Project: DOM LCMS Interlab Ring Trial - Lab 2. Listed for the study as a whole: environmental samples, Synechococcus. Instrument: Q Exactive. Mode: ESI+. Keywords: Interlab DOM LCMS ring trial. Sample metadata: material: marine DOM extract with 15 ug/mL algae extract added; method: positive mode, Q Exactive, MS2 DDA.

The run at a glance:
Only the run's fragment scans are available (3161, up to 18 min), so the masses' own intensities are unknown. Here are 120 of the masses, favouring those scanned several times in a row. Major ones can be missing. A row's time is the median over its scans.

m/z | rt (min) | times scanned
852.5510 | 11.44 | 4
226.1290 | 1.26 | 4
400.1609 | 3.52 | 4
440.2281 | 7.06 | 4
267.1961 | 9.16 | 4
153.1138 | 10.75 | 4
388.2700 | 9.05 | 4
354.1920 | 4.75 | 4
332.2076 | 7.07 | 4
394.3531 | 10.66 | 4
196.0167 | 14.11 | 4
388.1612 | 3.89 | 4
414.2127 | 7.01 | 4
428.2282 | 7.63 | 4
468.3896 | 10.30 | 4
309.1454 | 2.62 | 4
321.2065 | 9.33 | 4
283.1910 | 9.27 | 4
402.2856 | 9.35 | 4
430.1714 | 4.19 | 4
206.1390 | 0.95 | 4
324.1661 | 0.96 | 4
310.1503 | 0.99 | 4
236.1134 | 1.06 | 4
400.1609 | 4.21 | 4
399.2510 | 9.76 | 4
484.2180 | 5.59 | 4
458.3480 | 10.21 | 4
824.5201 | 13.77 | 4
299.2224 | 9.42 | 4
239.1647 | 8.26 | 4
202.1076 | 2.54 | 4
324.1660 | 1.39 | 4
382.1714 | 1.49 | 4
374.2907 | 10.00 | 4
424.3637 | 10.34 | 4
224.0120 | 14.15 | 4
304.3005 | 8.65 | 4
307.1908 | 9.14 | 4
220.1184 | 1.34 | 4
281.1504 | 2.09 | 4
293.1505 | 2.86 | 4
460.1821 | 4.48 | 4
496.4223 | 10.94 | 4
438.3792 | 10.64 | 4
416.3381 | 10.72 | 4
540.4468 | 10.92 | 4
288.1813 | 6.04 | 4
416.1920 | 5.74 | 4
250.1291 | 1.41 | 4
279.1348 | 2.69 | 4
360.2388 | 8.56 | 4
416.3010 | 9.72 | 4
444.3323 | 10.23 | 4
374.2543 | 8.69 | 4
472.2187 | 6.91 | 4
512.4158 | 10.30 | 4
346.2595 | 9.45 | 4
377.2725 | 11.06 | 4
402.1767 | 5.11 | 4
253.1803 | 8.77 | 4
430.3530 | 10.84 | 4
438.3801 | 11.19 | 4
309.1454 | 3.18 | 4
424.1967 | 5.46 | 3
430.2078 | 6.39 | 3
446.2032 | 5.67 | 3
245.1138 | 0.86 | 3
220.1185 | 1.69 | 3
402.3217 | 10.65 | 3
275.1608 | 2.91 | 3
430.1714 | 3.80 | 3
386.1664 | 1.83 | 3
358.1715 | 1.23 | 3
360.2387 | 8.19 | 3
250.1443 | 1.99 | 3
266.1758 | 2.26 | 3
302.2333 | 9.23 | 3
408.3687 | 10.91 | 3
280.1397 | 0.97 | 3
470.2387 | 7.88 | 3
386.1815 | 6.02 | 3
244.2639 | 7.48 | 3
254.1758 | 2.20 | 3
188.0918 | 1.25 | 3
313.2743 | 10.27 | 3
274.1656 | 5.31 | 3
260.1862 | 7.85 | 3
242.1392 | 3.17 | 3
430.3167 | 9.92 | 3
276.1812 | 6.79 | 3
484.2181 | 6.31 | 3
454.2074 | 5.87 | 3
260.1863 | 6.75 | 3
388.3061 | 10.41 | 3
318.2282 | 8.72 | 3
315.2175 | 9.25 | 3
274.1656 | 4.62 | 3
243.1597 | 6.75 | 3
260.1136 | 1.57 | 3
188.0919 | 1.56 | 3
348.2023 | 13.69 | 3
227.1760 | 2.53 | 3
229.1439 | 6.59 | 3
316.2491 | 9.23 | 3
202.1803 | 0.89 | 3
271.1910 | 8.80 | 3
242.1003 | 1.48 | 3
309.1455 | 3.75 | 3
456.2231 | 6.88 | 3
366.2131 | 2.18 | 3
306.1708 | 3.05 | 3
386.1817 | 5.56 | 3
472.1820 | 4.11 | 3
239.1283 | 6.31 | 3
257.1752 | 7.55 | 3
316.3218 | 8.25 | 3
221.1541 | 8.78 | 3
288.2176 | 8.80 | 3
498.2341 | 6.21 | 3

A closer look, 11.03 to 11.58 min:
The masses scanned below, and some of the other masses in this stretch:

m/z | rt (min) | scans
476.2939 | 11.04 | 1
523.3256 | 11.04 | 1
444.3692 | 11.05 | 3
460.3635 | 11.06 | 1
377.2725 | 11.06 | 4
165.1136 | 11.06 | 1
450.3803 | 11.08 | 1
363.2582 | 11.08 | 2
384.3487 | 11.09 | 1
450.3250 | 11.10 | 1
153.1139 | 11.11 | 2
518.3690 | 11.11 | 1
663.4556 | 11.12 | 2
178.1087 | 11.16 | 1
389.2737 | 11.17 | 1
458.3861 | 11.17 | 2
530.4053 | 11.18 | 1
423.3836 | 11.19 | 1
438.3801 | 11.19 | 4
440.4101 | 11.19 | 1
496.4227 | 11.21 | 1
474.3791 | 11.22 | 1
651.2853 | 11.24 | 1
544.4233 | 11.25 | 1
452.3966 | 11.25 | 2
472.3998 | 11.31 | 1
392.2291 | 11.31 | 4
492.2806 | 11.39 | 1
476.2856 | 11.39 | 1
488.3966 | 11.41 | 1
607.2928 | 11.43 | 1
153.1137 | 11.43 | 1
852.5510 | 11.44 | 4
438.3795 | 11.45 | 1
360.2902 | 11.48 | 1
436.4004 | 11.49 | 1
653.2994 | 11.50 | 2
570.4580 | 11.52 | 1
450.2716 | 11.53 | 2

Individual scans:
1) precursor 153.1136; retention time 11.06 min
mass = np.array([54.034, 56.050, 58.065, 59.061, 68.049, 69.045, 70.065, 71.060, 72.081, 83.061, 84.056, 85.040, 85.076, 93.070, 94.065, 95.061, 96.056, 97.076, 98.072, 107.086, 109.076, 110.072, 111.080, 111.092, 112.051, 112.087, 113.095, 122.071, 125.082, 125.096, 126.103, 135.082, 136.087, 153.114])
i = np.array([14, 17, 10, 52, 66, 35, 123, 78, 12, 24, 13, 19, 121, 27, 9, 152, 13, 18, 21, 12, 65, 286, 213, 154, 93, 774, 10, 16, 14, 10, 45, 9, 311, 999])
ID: The ion is C7H13N4+. Confidence 1.00.
Assigned peaks:
- 59.061 C2H7N2+
- 68.049 C4H6N+
- 69.045 C3H5N2+
- 70.065 C4H8N+
- 71.060 C3H7N2+
- 85.076 C4H9N2+
- 95.061 C5H7N2+
- 109.076 C6H9N2+
- 110.072 C5H8N3+
- 111.092 C6H11N2+
- 112.087 C5H10N3+
- 126.103 C6H12N3+
- 136.087 C7H10N3+
- 153.114 C7H13N4+ precursor

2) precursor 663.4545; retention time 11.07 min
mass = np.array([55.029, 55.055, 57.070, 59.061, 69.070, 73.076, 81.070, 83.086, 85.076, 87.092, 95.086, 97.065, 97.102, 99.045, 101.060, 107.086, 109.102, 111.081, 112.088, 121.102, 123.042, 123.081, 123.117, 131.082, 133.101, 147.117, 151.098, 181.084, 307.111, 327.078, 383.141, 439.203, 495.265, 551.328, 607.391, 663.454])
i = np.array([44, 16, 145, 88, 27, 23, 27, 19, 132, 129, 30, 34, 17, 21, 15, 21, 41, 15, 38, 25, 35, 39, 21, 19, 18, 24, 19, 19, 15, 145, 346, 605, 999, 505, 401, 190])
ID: [M+H]+ of C42H63O4P; best candidate, uncertain: Tris(2,4-di-tert-butylphenyl)phosphate, CC(C)(C)c1ccc(OP(=O)(Oc2ccc(C(C)(C)C)cc2C(C)(C)C)Oc2ccc(C(C)(C)C)cc2C(C)(C)C)c(C(C)(C)C)c1. Confidence 0.53.
Assigned peaks:
- 57.070 C4H9+
- 109.102 C8H13+
- 327.078 C18H16O4P+
- 383.141 C22H24O4P+
- 439.203 C26H32O4P+
- 495.265 C30H40O4P+
- 551.328 C34H48O4P+
- 607.391 C38H56O4P+
- 663.454 C42H64O4P+ precursor
Chance of each structure for C42H63O4P [M+H]+:
- Tris(2,4-di-tert-butylphenyl)phosphate, CC(C)(C)c1ccc(OP(=O)(Oc2ccc(C(C)(C)C)cc2C(C)(C)C)Oc2ccc(C(C)(C)C)cc2C(C)(C)C)c(C(C)(C)C)c1 53%
- other 47%

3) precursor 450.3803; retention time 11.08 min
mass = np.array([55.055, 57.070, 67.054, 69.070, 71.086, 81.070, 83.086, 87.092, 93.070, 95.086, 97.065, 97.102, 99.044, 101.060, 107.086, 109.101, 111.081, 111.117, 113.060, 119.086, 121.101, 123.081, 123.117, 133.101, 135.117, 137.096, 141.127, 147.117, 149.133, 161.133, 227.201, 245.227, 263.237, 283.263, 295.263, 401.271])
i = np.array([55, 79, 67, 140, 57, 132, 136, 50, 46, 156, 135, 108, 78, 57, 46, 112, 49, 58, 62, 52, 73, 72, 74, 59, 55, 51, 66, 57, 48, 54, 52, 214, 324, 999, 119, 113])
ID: Small ions: 161.133 C12H17+, 147.117 C11H15+, 135.117 C10H15+, 133.101 C10H13+, 123.117 C9H15+, 121.101 C9H13+, 119.086 C9H11+, 113.060 C6H9O2+, 111.117 C8H15+, 109.101 C8H13+, 101.060 C5H9O2+, 99.044 C5H7O2+, 97.102 C7H13+, 97.065 C6H9O+, 95.086 C7H11+, 83.086 C6H11+, 81.070 C6H9+, 71.086 C5H11+, 69.070 C5H9+, 67.054 C5H7+, 57.070 C4H9+, 55.055 C4H7+. Candidate ion formulas, none certain: C24H52NO6+ 0.15. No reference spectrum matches.

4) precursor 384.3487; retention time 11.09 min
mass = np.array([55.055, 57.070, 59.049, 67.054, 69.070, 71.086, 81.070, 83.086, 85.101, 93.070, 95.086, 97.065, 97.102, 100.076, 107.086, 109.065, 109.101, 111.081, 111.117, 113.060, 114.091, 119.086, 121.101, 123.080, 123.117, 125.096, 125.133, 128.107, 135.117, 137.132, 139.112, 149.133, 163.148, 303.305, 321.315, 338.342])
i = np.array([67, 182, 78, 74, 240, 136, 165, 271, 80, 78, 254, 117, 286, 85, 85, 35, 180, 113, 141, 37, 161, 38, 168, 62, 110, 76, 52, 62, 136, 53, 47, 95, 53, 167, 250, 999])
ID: C23H46NO3+; most likely C23H45NO3 as [M+H]+. No structure assigned. Confidence 0.95.
Assigned peaks:
- 55.055 C4H7+
- 57.070 C4H9+
- 59.049 C3H7O+
- 67.054 C5H7+
- 69.070 C5H9+
- 71.086 C5H11+
- 81.070 C6H9+
- 83.086 C6H11+
- 85.101 C6H13+
- 93.070 C7H9+
- 95.086 C7H11+
- 97.065 C6H9O+
- 97.102 C7H13+
- 100.076 C5H10NO+
- 107.086 C8H11+
- 109.101 C8H13+
- 111.081 C7H11O+
- 111.117 C8H15+
- 114.091 C6H12NO+
- 121.101 C9H13+
- 123.117 C9H15+
- 125.096 C8H13O+
- 125.133 C9H17+
- 128.107 C7H14NO+
- 135.117 C10H15+
- 137.132 C10H17+
- 139.112 C9H15O+
- 149.133 C11H17+
- 163.148 C12H19+
- 303.305 C22H39+
- 321.315 C22H41O+
- 338.342 C22H44NO+
Chance of each structure for C23H45NO3 [M+H]+:
- 23-amino-23-oxotricosanoic acid, NC(=O)CCCCCCCCCCCCCCCCCCCCCC(=O)O 14%
- other 86%

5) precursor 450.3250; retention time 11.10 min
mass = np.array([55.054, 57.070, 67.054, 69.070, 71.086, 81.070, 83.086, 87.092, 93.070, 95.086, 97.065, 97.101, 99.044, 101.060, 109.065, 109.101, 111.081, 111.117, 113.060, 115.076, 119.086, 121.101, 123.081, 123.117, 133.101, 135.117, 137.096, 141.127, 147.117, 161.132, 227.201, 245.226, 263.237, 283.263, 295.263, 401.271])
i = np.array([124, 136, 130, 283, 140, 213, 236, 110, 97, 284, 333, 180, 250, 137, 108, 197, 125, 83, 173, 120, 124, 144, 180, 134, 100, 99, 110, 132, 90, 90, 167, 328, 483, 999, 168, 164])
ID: Small ions: 161.132 C12H17+, 147.117 C11H15+, 141.127 C9H17O+, 137.096 C9H13O+, 135.117 C10H15+, 133.101 C10H13+, 123.117 C9H15+, 121.101 C9H13+, 119.086 C9H11+, 115.076 C6H11O2+, 113.060 C6H9O2+, 111.117 C8H15+, 111.081 C7H11O+, 109.101 C8H13+, 109.065 C7H9O+, 101.060 C5H9O2+, 99.044 C5H7O2+, 97.101 C7H13+, 97.065 C6H9O+, 95.086 C7H11+, 93.070 C7H9+, 87.092 C4H11N2+, 83.086 C6H11+, 81.070 C6H9+, 71.086 C5H11+, 69.070 C5H9+, 67.054 C5H7+, 57.070 C4H9+, 55.054 C4H7+. Candidate ion formulas, none certain: C23H48NO5S+ 0.36. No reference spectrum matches.

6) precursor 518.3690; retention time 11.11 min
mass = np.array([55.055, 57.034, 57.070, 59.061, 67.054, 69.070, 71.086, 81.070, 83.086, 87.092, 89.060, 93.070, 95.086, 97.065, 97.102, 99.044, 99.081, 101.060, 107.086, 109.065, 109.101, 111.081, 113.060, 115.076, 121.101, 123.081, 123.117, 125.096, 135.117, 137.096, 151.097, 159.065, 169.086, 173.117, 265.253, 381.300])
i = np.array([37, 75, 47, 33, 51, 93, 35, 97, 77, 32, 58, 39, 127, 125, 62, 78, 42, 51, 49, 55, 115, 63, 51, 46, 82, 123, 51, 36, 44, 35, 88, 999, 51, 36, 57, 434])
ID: C27H52NO8+; most likely C27H48O8 as [M+NH4]+. No structure assigned. Confidence 0.77.
Assigned peaks:
- 57.034 C3H5O+
- 57.070 C4H9+
- 67.054 C5H7+
- 69.070 C5H9+
- 81.070 C6H9+
- 83.086 C6H11+
- 95.086 C7H11+
- 97.065 C6H9O+
- 97.102 C7H13+
- 99.044 C5H7O2+
- 99.081 C6H11O+
- 101.060 C5H9O2+
- 107.086 C8H11+
- 109.065 C7H9O+
- 109.101 C8H13+
- 111.081 C7H11O+
- 113.060 C6H9O2+
- 115.076 C6H11O2+
- 121.101 C9H13+
- 123.117 C9H15+
- 135.117 C10H15+
- 151.097 C6H15O4+
- 159.065 C7H11O4+
- 169.086 C9H13O3+
- 265.253 C18H33O+
- 381.300 C23H41O4+
Chance of each structure for C27H48O8 [M+NH4]+:
- 2,3-diacetyloxypropyl 9-acetyloxyoctadecanoate, CCCCCCCCCC(CCCCCCCC(=O)OCC(COC(C)=O)OC(C)=O)OC(C)=O 18%
- 2,3-diacetyloxypropyl 12-acetyloxyoctadecanoate, CCCCCCC(CCCCCCCCCCC(=O)OCC(COC(C)=O)OC(C)=O)OC(C)=O 15%
- 2,3-diacetyloxypropyl 10-acetyloxyoctadecanoate, CCCCCCCCC(CCCCCCCCC(=O)OCC(COC(C)=O)OC(C)=O)OC(C)=O 10%
- 1,3-diacetyloxypropan-2-yl 9-acetyloxyoctadecanoate, CCCCCCCCCC(CCCCCCCC(=O)OC(COC(C)=O)COC(C)=O)OC(C)=O 8%
- 2,3-diacetyloxypropyl 3-acetyloxyoctadecanoate, CCCCCCCCCCCCCCCC(CC(=O)OCC(COC(C)=O)OC(C)=O)OC(C)=O 7%
- other 42%

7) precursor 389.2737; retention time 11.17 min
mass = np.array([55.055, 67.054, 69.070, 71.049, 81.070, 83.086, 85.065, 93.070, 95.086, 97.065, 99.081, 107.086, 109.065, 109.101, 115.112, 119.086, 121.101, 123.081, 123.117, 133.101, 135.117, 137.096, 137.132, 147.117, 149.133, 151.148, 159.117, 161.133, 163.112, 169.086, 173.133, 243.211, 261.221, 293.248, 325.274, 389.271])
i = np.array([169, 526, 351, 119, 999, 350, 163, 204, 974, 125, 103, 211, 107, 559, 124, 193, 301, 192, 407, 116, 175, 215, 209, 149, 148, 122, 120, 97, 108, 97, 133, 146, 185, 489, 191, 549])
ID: Small ions: 173.133 C13H17+, 163.112 C11H15O+, 161.133 C12H17+, 159.117 C12H15+, 151.148 C11H19+, 149.133 C11H17+, 147.117 C11H15+, 137.132 C10H17+, 137.096 C9H13O+, 135.117 C10H15+, 133.101 C10H13+, 123.117 C9H15+, 121.101 C9H13+, 119.086 C9H11+, 115.112 C7H15O+, 109.101 C8H13+, 109.065 C7H9O+, 107.086 C8H11+, 99.081 C6H11O+, 97.065 C6H9O+, 95.086 C7H11+, 93.070 C7H9+, 85.065 C5H9O+, 83.086 C6H11+, 81.070 C6H9+, 71.049 C4H7O+, 69.070 C5H9+, 67.054 C5H7+, 55.055 C4H7+. Candidate ion formulas, none certain: C21H41O4S+ 0.22. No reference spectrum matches.

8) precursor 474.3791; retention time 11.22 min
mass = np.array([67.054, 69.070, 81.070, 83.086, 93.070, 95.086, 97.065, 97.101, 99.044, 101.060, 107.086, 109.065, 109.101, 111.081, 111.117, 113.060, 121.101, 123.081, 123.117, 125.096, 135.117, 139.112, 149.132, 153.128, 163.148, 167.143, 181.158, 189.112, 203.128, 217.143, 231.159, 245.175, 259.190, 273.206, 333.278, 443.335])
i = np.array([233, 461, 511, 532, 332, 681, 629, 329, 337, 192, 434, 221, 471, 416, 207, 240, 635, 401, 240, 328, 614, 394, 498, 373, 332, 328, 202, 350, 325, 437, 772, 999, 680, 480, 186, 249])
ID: C26H52NO6+; most likely C26H48O6 as [M+NH4]+. No structure assigned. Confidence 0.84. Likely class: Fatty Acyls.
Assigned peaks:
- 67.054 C5H7+
- 69.070 C5H9+
- 81.070 C6H9+
- 83.086 C6H11+
- 93.070 C7H9+
- 95.086 C7H11+
- 97.065 C6H9O+
- 97.101 C7H13+
- 99.044 C5H7O2+
- 101.060 C5H9O2+
- 107.086 C8H11+
- 109.065 C7H9O+
- 109.101 C8H13+
- 111.081 C7H11O+
- 111.117 C8H15+
- 113.060 C6H9O2+
- 121.101 C9H13+
- 123.117 C9H15+
- 125.096 C8H13O+
- 135.117 C10H15+
- 139.112 C9H15O+
- 149.132 C11H17+
- 153.128 C10H17O+
- 163.148 C12H19+
- 167.143 C11H19O+
- 181.158 C12H21O+
- 189.112 C9H17O4+
- 203.128 C10H19O4+
- 217.143 C11H21O4+
- 231.159 C12H23O4+
- 245.175 C13H25O4+
- 259.190 C14H27O4+
- 273.206 C15H29O4+
- 443.335 C25H47O6+

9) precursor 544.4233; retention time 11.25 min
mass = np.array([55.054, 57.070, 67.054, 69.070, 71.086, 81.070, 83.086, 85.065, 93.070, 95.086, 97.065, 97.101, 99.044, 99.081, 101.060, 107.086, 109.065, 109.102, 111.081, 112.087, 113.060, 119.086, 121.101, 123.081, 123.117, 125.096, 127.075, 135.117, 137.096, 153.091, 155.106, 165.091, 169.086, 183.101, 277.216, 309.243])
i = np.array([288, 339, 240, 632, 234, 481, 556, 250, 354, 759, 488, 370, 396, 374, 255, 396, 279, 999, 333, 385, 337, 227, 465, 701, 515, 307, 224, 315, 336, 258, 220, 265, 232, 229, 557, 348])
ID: Tentative composition C30H58NO7+. A better scan would help confirm this. Confidence 0.60.
Assigned peaks:
- 55.054 C4H7+
- 57.070 C4H9+
- 67.054 C5H7+
- 69.070 C5H9+
- 71.086 C5H11+
- 81.070 C6H9+
- 83.086 C6H11+
- 85.065 C5H9O+
- 93.070 C7H9+
- 95.086 C7H11+
- 97.065 C6H9O+
- 97.101 C7H13+
- 99.044 C5H7O2+
- 99.081 C6H11O+
- 101.060 C5H9O2+
- 107.086 C8H11+
- 109.065 C7H9O+
- 109.102 C8H13+
- 111.081 C7H11O+
- 113.060 C6H9O2+
- 119.086 C9H11+
- 121.101 C9H13+
- 123.117 C9H15+
- 125.096 C8H13O+
- 127.075 C7H11O2+
- 135.117 C10H15+
- 137.096 C9H13O+
- 153.091 C9H13O2+
- 155.106 C9H15O2+
- 165.091 C10H13O2+
- 169.086 C9H13O3+
- 183.101 C10H15O3+
- 277.216 C18H29O2+
- 309.243 C19H33O3+

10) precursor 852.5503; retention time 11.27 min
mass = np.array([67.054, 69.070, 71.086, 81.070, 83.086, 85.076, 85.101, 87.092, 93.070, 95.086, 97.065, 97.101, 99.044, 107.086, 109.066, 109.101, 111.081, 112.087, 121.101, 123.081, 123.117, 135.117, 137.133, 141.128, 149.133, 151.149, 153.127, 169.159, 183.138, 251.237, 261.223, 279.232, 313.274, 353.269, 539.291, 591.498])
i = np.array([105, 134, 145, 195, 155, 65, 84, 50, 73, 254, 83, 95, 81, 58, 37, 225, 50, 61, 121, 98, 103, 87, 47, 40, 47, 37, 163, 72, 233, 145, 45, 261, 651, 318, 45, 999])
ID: Small ions: 153.127 C10H17O+, 135.117 C10H15+, 123.117 C9H15+, 121.101 C9H13+, 112.087 C5H10N3+, 109.101 C8H13+, 107.086 C8H11+, 99.044 C5H7O2+, 97.101 C7H13+, 97.065 C6H9O+, 95.086 C7H11+, 93.070 C7H9+, 85.101 C6H13+, 85.076 C4H9N2+, 83.086 C6H11+, 81.070 C6H9+, 71.086 C5H11+, 69.070 C5H9+, 67.054 C5H7+. No confident formula. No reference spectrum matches.

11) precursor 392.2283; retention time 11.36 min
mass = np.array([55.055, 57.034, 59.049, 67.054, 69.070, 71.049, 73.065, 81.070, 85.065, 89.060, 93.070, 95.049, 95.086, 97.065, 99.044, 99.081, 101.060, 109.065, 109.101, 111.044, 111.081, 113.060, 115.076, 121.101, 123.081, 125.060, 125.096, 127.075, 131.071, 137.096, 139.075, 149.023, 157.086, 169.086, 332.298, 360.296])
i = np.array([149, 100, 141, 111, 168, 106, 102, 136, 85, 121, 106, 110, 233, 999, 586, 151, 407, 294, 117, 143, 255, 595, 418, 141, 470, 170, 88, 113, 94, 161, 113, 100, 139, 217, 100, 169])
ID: Tentative composition C18H34NO8+. Confidence 0.55.
Assigned peaks:
- 55.055 C4H7+
- 57.034 C3H5O+
- 59.049 C3H7O+
- 67.054 C5H7+
- 69.070 C5H9+
- 71.049 C4H7O+
- 73.065 C4H9O+
- 81.070 C6H9+
- 85.065 C5H9O+
- 89.060 C4H9O2+
- 93.070 C7H9+
- 95.049 C6H7O+
- 95.086 C7H11+
- 97.065 C6H9O+
- 99.044 C5H7O2+
- 99.081 C6H11O+
- 101.060 C5H9O2+
- 109.065 C7H9O+
- 109.101 C8H13+
- 111.044 C6H7O2+
- 111.081 C7H11O+
- 113.060 C6H9O2+
- 115.076 C6H11O2+
- 121.101 C9H13+
- 125.060 C7H9O2+
- 125.096 C8H13O+
- 127.075 C7H11O2+
- 131.071 C6H11O3+
- 137.096 C9H13O+
- 139.075 C8H11O2+
- 149.023 C8H5O3+
- 157.086 C8H13O3+
- 169.086 C9H13O3+

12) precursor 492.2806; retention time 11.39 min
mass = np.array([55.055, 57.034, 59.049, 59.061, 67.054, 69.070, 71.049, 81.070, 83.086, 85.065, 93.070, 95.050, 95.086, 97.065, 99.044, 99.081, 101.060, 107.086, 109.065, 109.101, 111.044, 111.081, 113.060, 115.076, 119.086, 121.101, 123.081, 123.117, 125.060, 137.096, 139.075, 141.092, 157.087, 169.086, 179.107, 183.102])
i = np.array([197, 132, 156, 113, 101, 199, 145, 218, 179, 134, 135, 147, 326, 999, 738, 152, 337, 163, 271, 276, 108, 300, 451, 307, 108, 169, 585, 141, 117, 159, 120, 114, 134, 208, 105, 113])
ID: Candidate ion formulas, none certain: C23H42NO10+ 0.81; C27H42NO5S+ 0.15. If right, neutral C23H38O10, [M+NH4]+. Under C23H42NO10+: fragment formulas: 183.102 C10H15O3+, 179.107 C11H15O2+, 169.086 C9H13O3+, 157.087 C8H13O3+, 141.092 C8H13O2+, 139.075 C8H11O2+, 137.096 C9H13O+, 125.060 C7H9O2+, 123.117 C9H15+, 121.101 C9H13+, 119.086 C9H11+, 115.076 C6H11O2+, 113.060 C6H9O2+, 111.081 C7H11O+, 111.044 C6H7O2+, 109.101 C8H13+, 109.065 C7H9O+, 107.086 C8H11+, 101.060 C5H9O2+, 99.081 C6H11O+, 99.044 C5H7O2+, 97.065 C6H9O+, 95.086 C7H11+, 95.050 C6H7O+, 93.070 C7H9+, 85.065 C5H9O+, 83.086 C6H11+, 81.070 C6H9+, 71.049 C4H7O+, 69.070 C5H9+, 67.054 C5H7+, 59.049 C3H7O+, 57.034 C3H5O+, 55.055 C4H7+. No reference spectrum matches. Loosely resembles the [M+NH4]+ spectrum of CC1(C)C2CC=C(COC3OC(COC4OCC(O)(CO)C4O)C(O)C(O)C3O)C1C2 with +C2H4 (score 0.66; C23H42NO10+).

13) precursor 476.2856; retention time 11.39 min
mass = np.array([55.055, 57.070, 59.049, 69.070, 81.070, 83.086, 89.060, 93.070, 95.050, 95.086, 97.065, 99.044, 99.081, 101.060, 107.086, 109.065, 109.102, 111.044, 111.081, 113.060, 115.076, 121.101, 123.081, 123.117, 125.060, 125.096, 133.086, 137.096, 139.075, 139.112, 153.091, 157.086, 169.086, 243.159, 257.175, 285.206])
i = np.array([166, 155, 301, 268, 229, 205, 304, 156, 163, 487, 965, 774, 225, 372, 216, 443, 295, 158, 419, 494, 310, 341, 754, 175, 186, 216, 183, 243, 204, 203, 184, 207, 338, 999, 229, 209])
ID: Tentative composition C23H42NO9+. Confidence 0.55.
Assigned peaks:
- 55.055 C4H7+
- 57.070 C4H9+
- 59.049 C3H7O+
- 69.070 C5H9+
- 81.070 C6H9+
- 83.086 C6H11+
- 89.060 C4H9O2+
- 93.070 C7H9+
- 95.050 C6H7O+
- 95.086 C7H11+
- 97.065 C6H9O+
- 99.044 C5H7O2+
- 99.081 C6H11O+
- 101.060 C5H9O2+
- 107.086 C8H11+
- 109.065 C7H9O+
- 109.102 C8H13+
- 111.044 C6H7O2+
- 111.081 C7H11O+
- 113.060 C6H9O2+
- 115.076 C6H11O2+
- 121.101 C9H13+
- 123.117 C9H15+
- 125.060 C7H9O2+
- 125.096 C8H13O+
- 133.086 C6H13O3+
- 137.096 C9H13O+
- 139.075 C8H11O2+
- 139.112 C9H15O+
- 153.091 C9H13O2+
- 157.086 C8H13O3+
- 169.086 C9H13O3+
- 243.159 C13H23O4+
- 257.175 C14H25O4+
- 285.206 C16H29O4+

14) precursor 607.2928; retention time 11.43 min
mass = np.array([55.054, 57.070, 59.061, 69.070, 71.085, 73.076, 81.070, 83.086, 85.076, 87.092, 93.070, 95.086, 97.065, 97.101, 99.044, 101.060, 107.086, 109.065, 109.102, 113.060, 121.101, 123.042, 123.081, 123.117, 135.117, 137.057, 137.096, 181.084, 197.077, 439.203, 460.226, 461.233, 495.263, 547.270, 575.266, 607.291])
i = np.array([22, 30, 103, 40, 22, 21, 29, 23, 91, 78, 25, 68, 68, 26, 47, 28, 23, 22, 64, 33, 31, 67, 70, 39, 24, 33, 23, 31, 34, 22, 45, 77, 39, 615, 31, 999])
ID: Tentative composition C36H39N4O5+. Confidence 0.53.
Assigned peaks:
- 57.070 C4H9+
- 59.061 C2H7N2+
- 69.070 C5H9+
- 81.070 C6H9+
- 85.076 C4H9N2+
- 87.092 C4H11N2+
- 93.070 C7H9+
- 95.086 C7H11+
- 97.065 C6H9O+
- 97.101 C7H13+
- 99.044 C5H7O2+
- 101.060 C5H9O2+
- 109.102 C8H13+
- 113.060 C6H9O2+
- 121.101 C9H13+
- 123.042 C5H5N3O+•
- 123.117 C9H15+
- 495.263 C32H35N2O3+
- 547.270 C34H35N4O3+
- 575.266 C35H35N4O4+
- 607.291 C36H39N4O5+ precursor

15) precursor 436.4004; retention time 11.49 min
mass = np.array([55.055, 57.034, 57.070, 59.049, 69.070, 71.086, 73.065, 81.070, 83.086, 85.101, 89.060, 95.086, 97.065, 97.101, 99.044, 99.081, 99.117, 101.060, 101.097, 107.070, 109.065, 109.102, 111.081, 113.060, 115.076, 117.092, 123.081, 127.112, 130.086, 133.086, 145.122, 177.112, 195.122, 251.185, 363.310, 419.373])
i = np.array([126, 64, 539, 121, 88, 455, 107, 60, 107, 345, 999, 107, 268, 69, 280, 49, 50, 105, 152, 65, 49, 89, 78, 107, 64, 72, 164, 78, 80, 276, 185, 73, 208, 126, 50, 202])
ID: Tentatively 1-[2-[2-[2-(2-butoxyethoxy)ethoxy]ethoxy]ethoxy]dodecane, CCCCCCCCCCCCOCCOCCOCCOCCOCCCC or a related isomer (C24H50O5, [M+NH4]+). Confidence 0.62. Likely class: Organooxygen compounds.
Assigned peaks:
- 55.055 C4H7+
- 57.034 C3H5O+
- 57.070 C4H9+
- 59.049 C3H7O+
- 69.070 C5H9+
- 71.086 C5H11+
- 73.065 C4H9O+
- 81.070 C6H9+
- 83.086 C6H11+
- 85.101 C6H13+
- 95.086 C7H11+
- 97.065 C6H9O+
- 97.101 C7H13+
- 99.044 C5H7O2+
- 99.081 C6H11O+
- 99.117 C7H15+
- 101.060 C5H9O2+
- 101.097 C6H13O+
- 107.070 C4H11O3+
- 109.065 C7H9O+
- 109.102 C8H13+
- 111.081 C7H11O+
- 113.060 C6H9O2+
- 115.076 C6H11O2+
- 117.092 C6H13O2+
- 127.112 C8H15O+
- 145.122 C8H17O2+
- 195.122 C8H19O5+
- 251.185 C12H27O5+
- 363.310 C20H43O5+
- 419.373 C24H51O5+

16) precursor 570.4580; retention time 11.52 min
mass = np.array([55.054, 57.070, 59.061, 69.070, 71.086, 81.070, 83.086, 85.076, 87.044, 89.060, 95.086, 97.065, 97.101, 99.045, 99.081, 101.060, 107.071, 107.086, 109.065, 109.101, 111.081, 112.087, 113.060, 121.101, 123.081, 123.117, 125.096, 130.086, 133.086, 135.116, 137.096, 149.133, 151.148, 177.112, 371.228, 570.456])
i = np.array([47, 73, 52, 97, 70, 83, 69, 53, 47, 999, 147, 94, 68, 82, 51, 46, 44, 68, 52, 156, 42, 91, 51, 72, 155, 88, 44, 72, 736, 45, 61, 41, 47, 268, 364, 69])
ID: Tentative composition C29H64NO9+. Confidence 0.57.
Assigned peaks:
- 55.054 C4H7+
- 57.070 C4H9+
- 69.070 C5H9+
- 71.086 C5H11+
- 81.070 C6H9+
- 83.086 C6H11+
- 87.044 C4H7O2+
- 89.060 C4H9O2+
- 95.086 C7H11+
- 97.065 C6H9O+
- 97.101 C7H13+
- 99.045 C5H7O2+
- 99.081 C6H11O+
- 101.060 C5H9O2+
- 107.071 C4H11O3+
- 107.086 C8H11+
- 109.065 C7H9O+
- 109.101 C8H13+
- 111.081 C7H11O+
- 113.060 C6H9O2+
- 121.101 C9H13+
- 123.117 C9H15+
- 125.096 C8H13O+
- 133.086 C6H13O3+
- 135.116 C10H15+
- 137.096 C9H13O+
- 149.133 C11H17+
- 151.148 C11H19+
- 177.112 C8H17O4+
- 371.228 C16H35O9+
- 570.456 C29H64NO9+ precursor

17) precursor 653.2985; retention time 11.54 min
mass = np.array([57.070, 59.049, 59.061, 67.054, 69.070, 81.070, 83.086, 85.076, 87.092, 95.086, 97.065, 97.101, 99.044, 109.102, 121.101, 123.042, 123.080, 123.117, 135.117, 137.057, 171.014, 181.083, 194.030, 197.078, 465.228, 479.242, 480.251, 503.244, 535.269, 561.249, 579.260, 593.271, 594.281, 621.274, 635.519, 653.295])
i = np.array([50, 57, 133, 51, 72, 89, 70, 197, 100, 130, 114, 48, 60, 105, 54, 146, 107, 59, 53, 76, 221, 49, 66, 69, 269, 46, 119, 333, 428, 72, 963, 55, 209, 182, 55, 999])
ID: Small ions: 135.117 C10H15+, 123.117 C9H15+, 121.101 C9H13+, 109.102 C8H13+, 99.044 C5H7O2+, 97.065 C6H9O+, 95.086 C7H11+, 87.092 C4H11N2+, 85.076 C4H9N2+, 83.086 C6H11+, 81.070 C6H9+, 69.070 C5H9+, 67.054 C5H7+, 59.061 C2H7N2+, 59.049 C3H7O+, 57.070 C4H9+. No confident formula. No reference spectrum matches.

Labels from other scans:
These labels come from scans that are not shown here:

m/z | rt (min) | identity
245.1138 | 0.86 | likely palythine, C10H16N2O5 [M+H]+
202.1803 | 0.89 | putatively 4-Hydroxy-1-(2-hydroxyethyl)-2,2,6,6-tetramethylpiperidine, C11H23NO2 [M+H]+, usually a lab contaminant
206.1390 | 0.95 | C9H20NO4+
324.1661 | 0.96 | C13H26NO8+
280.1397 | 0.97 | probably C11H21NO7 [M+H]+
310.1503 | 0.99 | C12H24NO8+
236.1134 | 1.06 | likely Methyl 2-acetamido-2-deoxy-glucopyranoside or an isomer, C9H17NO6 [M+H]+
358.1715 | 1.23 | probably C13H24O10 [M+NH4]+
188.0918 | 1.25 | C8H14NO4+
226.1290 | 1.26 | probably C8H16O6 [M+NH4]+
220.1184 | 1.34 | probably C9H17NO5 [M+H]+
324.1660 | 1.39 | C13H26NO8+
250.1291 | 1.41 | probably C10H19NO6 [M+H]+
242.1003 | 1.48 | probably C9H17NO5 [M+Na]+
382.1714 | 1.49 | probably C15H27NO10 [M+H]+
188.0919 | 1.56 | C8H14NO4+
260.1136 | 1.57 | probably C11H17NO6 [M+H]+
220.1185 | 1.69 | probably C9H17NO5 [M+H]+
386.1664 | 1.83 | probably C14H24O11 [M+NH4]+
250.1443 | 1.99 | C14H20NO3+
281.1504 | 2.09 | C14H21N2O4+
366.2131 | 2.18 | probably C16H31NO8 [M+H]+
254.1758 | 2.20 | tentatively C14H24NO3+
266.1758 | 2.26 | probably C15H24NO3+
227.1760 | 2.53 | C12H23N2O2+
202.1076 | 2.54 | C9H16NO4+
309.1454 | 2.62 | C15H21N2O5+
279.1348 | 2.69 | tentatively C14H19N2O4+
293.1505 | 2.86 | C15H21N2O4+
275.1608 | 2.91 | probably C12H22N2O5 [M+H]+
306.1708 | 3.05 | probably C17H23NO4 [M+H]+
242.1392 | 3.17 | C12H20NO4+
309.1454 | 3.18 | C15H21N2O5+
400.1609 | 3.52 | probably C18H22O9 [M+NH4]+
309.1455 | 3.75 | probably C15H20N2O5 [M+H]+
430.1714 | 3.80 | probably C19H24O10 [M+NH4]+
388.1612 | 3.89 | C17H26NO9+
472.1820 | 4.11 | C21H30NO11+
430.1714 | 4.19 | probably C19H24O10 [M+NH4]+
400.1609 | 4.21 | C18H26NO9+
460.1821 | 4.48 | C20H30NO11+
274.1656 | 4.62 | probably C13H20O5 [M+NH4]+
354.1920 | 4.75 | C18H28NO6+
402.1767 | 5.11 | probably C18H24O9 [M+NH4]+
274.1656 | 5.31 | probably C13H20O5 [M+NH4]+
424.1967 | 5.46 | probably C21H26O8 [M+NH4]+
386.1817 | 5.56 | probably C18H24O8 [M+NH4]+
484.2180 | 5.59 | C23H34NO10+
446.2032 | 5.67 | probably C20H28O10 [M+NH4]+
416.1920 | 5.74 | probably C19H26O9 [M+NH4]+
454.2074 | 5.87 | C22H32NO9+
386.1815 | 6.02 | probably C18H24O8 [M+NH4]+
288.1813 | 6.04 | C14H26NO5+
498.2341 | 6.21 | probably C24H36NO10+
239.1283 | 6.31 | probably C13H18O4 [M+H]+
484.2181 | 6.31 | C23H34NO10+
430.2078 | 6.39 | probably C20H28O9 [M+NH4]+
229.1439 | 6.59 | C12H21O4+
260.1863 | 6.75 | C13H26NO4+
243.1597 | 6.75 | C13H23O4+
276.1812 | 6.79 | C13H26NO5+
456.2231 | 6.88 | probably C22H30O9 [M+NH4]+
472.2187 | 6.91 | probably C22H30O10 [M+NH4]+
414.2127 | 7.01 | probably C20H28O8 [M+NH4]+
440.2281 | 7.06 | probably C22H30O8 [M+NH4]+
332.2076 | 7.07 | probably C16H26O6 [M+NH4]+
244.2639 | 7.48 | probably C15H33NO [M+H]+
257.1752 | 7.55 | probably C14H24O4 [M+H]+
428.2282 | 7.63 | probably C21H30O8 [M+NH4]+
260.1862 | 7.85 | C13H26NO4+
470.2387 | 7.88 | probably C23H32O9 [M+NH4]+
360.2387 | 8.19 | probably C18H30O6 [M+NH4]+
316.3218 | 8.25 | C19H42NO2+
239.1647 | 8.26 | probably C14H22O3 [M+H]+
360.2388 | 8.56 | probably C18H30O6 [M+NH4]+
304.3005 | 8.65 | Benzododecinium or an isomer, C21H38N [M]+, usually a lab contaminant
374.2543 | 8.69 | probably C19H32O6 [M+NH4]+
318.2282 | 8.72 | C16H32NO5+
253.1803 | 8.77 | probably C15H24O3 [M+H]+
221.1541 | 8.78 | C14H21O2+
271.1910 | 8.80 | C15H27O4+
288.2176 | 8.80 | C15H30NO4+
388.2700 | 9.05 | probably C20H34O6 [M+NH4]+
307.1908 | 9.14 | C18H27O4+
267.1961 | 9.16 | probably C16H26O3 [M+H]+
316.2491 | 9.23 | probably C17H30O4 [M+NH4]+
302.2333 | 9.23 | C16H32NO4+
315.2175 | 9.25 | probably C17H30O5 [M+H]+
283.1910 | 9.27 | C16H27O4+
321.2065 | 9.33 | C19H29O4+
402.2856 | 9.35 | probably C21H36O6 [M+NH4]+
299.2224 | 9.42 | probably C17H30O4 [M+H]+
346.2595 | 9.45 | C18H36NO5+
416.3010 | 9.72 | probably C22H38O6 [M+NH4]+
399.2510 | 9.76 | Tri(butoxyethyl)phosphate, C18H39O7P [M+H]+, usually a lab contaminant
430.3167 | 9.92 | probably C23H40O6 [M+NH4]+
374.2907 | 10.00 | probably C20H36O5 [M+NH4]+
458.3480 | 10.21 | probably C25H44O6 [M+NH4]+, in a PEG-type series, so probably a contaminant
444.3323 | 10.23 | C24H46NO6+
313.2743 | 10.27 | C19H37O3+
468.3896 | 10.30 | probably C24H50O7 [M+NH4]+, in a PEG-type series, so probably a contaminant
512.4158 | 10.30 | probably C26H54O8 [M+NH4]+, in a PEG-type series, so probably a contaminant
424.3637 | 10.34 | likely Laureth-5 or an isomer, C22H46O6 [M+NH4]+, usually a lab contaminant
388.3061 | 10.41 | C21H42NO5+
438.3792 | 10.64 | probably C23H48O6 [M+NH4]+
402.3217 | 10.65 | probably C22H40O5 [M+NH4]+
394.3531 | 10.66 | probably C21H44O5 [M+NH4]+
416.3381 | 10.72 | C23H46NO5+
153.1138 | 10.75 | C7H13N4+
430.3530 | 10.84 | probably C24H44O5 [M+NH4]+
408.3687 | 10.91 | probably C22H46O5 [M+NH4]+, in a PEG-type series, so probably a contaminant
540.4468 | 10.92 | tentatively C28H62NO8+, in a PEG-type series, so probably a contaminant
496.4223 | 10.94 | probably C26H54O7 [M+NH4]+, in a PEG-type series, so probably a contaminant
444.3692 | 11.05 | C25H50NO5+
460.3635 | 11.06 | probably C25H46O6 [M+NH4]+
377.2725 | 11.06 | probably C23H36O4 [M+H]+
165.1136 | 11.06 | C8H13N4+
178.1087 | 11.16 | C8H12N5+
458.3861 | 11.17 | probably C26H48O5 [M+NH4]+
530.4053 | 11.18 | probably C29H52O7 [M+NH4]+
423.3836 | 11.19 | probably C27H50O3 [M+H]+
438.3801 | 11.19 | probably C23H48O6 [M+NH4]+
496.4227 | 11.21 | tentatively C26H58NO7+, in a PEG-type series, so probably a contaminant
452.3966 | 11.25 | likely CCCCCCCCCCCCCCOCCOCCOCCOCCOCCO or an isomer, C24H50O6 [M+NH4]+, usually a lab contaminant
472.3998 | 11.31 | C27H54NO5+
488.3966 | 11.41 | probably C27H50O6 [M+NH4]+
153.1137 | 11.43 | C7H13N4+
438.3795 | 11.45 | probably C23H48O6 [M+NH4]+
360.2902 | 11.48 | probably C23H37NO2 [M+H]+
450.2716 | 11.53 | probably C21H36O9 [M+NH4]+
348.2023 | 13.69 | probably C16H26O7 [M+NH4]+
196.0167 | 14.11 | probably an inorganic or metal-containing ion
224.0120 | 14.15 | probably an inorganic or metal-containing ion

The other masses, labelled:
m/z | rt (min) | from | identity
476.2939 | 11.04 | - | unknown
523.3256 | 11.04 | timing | probably [M+Na]+ of the molecule that gives 518.3690 (C27H48O8)
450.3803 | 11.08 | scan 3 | unknown
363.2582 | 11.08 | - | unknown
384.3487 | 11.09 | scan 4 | probably C23H45NO3 [M+H]+
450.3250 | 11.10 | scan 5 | unknown
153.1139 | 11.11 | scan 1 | C7H13N4+
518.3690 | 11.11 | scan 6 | probably C27H48O8 [M+NH4]+
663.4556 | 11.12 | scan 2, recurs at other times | tentatively Tris(2,4-di-tert-butylphenyl)phosphate, C42H63O4P [M+H]+, usually a lab contaminant (perhaps background, or a peak's tail)
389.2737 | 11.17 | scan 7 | unknown
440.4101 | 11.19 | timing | probably [M+NH4]+ of the molecule that gives 423.3836 (C27H50O3)
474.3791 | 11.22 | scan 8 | probably C26H48O6 [M+NH4]+
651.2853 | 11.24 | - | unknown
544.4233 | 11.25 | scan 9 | tentatively C30H58NO7+
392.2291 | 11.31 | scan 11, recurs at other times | tentatively C18H34NO8+ (perhaps background, or a peak's tail)
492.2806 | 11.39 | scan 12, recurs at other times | unknown (perhaps background, or a peak's tail)
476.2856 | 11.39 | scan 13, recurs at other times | tentatively C23H42NO9+ (perhaps background, or a peak's tail)
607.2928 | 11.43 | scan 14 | tentatively C36H39N4O5+
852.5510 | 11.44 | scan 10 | unknown
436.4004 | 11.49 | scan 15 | tentatively 1-[2-[2-[2-(2-butoxyethoxy)ethoxy]ethoxy]ethoxy]dodecane or an isomer, C24H50O5 [M+NH4]+, usually a lab contaminant
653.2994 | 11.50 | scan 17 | unknown
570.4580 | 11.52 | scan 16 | tentatively C29H64NO9+
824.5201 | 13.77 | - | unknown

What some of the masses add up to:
- At 11.11 min, 2 masses probably come from one molecule, C27H48O8: 518.3690 [M+NH4]+ and 523.3256 [M+Na]+.
- At 11.19 min, 2 masses probably come from one molecule, C27H50O3: 423.3836 [M+H]+ and 440.4101 [M+NH4]+.